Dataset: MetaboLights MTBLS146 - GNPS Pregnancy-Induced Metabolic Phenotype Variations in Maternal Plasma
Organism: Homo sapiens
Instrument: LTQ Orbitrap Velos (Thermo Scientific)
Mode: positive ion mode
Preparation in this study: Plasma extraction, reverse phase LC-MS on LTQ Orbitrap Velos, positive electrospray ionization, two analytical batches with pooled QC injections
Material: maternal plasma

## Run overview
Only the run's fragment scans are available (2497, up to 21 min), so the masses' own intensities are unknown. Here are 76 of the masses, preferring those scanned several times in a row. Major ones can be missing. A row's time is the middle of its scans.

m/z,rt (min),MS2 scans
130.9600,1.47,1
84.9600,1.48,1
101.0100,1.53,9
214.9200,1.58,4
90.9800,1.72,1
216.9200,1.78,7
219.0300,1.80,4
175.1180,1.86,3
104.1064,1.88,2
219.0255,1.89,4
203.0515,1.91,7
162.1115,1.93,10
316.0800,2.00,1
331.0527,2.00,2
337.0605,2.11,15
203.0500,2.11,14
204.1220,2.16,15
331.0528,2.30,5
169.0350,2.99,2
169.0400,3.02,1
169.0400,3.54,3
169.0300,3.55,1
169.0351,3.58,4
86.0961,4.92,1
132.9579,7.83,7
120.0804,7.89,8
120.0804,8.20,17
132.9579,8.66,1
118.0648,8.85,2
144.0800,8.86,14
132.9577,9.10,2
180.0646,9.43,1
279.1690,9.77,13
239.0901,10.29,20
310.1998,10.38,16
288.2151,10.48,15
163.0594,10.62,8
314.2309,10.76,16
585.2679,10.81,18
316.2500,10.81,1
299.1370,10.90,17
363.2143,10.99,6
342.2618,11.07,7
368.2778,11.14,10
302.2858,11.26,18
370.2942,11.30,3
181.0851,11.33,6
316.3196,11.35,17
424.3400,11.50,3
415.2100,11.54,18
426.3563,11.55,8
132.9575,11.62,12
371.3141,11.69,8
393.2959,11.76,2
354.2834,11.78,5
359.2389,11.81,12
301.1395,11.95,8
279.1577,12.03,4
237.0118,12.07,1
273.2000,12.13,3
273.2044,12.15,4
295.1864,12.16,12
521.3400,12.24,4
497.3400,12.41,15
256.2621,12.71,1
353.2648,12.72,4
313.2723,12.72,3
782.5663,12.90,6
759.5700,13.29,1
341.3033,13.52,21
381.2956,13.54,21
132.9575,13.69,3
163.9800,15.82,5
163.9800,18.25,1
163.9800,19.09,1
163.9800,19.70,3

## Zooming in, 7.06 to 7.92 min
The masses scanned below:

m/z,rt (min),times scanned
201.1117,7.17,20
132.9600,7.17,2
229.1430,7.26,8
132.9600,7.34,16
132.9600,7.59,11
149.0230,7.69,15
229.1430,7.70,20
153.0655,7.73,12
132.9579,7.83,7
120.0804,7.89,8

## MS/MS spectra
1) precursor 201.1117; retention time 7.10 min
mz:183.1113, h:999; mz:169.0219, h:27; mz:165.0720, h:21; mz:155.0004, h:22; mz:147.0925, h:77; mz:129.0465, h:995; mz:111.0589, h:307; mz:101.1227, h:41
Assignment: Ion formula probably C10H17O4+. This scan alone may not settle the call. Much of the strong signal is not assigned to this ion.

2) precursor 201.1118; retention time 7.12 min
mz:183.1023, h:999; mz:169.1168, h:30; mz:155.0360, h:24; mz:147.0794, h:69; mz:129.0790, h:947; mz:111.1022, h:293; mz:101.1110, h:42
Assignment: Ion formula probably C10H17O4+. This scan alone may not settle the call.

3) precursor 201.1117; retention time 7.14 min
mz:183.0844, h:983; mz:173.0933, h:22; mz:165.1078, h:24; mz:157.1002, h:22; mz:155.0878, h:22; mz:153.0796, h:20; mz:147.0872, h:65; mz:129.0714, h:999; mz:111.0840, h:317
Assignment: Ion formula probably C10H17O4+. This scan alone may not settle the call. Much of the strong signal is not assigned to this ion.

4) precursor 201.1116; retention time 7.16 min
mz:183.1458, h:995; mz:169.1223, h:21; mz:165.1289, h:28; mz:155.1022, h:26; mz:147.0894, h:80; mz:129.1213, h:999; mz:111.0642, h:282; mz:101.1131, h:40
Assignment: Ion formula probably C10H17O4+. This scan alone may not settle the call. Much of the strong signal is not assigned to this ion.

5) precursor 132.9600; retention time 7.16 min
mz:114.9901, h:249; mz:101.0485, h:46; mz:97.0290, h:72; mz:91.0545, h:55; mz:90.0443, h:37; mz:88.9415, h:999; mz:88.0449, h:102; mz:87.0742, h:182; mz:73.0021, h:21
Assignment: Likely inorganic or metal-containing ion. This scan alone may not settle the call.

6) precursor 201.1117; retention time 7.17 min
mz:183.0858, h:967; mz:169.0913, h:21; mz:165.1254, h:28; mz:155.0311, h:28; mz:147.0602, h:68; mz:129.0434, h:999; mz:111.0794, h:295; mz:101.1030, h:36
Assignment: Ion formula probably C10H17O4+. This scan alone may not settle the call. Much of the strong signal is not assigned to this ion.

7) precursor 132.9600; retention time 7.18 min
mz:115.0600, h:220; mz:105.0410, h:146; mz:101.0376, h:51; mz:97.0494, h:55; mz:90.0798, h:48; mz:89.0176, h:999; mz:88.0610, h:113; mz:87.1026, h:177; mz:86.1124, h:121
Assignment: Likely inorganic or metal-containing ion. This scan alone may not settle the call.

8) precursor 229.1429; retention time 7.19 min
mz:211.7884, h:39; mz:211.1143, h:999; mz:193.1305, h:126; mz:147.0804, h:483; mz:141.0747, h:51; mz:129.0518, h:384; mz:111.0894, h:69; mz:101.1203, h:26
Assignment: Ion formula probably C12H21O4+. This scan alone may not settle the call. Much of the strong signal is not assigned to this ion.

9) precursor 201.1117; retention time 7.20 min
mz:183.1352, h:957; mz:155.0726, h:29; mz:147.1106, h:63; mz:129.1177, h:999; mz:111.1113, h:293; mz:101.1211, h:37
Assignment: Ion formula probably C10H17O4+. This scan alone may not settle the call. Much of the strong signal is not assigned to this ion.

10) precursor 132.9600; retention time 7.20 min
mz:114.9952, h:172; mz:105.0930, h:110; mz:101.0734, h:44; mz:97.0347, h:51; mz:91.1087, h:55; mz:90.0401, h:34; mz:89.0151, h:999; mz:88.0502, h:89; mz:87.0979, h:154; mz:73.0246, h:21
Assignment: Likely inorganic or metal-containing ion. This scan alone may not settle the call.

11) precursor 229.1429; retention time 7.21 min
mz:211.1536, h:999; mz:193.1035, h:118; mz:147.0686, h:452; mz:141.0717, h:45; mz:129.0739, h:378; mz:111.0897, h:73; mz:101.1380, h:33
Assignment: Ion formula probably C12H21O4+. This scan alone may not settle the call. Much of the strong signal is not assigned to this ion.

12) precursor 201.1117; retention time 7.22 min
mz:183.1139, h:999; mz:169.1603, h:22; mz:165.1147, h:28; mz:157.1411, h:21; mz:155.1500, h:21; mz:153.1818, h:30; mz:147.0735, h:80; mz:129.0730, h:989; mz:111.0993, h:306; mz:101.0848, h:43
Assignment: Ion formula probably C10H17O4+. This scan alone may not settle the call. Much of the strong signal is not assigned to this ion.

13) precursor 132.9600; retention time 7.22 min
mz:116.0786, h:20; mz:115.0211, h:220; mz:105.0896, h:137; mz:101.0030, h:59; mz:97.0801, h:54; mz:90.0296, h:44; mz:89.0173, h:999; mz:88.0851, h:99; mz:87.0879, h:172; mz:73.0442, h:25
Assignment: Likely inorganic or metal-containing ion. This scan alone may not settle the call.

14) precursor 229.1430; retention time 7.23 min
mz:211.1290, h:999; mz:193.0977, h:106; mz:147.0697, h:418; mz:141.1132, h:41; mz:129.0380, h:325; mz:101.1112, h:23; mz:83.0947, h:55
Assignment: Ion formula probably C12H21O4+. This scan alone may not settle the call.

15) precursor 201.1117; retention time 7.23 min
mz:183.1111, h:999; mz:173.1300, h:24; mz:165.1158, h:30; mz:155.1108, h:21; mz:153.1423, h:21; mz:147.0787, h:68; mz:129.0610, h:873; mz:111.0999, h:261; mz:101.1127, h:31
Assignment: Ion formula probably C10H17O4+. This scan alone may not settle the call. Much of the strong signal is not assigned to this ion.

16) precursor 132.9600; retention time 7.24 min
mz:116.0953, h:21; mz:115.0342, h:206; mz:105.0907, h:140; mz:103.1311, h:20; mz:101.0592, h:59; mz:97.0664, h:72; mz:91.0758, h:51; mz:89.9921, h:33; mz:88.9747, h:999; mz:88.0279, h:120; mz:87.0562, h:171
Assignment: Likely inorganic or metal-containing ion. This scan alone may not settle the call.

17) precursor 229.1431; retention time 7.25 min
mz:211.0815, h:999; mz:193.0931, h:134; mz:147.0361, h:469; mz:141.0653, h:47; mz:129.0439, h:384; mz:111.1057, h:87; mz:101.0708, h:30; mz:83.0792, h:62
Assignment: Ion formula probably C12H21O4+. This scan alone may not settle the call. Much of the strong signal is not assigned to this ion.

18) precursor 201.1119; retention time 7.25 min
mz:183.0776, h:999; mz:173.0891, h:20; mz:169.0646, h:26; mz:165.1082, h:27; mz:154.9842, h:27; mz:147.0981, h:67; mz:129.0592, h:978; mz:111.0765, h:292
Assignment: Ion formula probably C10H17O4+. This scan alone may not settle the call. Much of the strong signal is not assigned to this ion.

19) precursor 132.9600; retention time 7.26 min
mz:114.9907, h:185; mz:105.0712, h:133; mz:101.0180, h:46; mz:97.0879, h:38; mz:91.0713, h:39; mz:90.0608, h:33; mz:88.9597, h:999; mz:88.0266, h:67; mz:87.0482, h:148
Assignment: Likely inorganic or metal-containing ion. This scan alone may not settle the call.

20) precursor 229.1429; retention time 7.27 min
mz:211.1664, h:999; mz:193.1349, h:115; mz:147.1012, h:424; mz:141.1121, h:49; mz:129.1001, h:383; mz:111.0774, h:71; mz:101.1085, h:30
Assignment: Ion formula probably C12H21O4+. This scan alone may not settle the call. Much of the strong signal is not assigned to this ion.

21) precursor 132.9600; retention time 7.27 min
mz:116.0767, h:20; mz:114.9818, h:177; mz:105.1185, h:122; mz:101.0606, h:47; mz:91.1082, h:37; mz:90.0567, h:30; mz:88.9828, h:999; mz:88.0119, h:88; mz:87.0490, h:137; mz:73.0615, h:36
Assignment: Likely inorganic or metal-containing ion. This scan alone may not settle the call.

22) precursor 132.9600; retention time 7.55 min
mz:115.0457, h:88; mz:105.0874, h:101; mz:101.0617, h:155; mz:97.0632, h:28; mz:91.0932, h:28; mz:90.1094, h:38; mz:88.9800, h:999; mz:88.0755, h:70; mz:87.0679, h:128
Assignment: Likely inorganic or metal-containing ion. This scan alone may not settle the call.

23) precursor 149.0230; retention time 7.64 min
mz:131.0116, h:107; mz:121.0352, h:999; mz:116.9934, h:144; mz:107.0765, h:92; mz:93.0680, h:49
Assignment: Ion formula probably C8H5O3+. This scan alone may not settle the call. Much of the strong signal is not assigned to this ion.

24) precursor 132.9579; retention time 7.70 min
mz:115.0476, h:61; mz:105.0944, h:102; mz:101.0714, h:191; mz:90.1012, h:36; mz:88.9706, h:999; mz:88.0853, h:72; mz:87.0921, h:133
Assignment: Likely inorganic or metal-containing ion. This scan alone may not settle the call.

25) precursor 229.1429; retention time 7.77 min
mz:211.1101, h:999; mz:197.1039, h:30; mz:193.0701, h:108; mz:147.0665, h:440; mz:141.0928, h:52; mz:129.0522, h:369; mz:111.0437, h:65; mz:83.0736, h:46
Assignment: Ion formula C12H21O4+; adduct and structure open. This scan alone may not settle the call. Much of the strong signal is not assigned to this ion.

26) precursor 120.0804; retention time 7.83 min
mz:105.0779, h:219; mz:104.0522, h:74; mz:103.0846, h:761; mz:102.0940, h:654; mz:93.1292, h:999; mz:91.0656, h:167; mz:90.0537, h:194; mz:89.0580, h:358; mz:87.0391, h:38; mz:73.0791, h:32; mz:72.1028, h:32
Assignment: Ion formula C8H10N+; adduct and structure open. This scan alone may not settle the call. Much of the strong signal is not assigned to this ion.

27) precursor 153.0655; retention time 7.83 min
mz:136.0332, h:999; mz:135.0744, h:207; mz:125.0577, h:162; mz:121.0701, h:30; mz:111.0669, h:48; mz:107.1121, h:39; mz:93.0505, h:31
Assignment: Ion formula probably C7H9N2O2+. This scan alone may not settle the call. Much of the strong signal is not assigned to this ion.

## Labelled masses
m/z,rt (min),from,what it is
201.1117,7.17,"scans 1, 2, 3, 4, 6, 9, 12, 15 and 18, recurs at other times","tentatively C10H17O4+ (the spectrum may be mixed) (perhaps background, or a peak's tail)"
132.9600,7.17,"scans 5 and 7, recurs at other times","probably an inorganic or metal-containing ion (perhaps background, or a peak's tail)"
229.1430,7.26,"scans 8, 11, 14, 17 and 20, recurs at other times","tentatively C12H21O4+ (the spectrum may be mixed) (perhaps background, or a peak's tail)"
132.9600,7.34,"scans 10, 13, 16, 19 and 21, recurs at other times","probably an inorganic or metal-containing ion (perhaps background, or a peak's tail)"
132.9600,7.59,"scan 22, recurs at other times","probably an inorganic or metal-containing ion (perhaps background, or a peak's tail)"
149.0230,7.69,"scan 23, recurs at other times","tentatively C8H5O3+ (the spectrum may be mixed) (perhaps background, or a peak's tail)"
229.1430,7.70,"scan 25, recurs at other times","probably C12H21O4+ (the spectrum may be mixed) (perhaps background, or a peak's tail)"
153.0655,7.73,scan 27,tentatively C7H9N2O2+ (the spectrum may be mixed)
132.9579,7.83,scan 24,probably an inorganic or metal-containing ion
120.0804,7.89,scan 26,probably C8H10N+ (the spectrum may be mixed)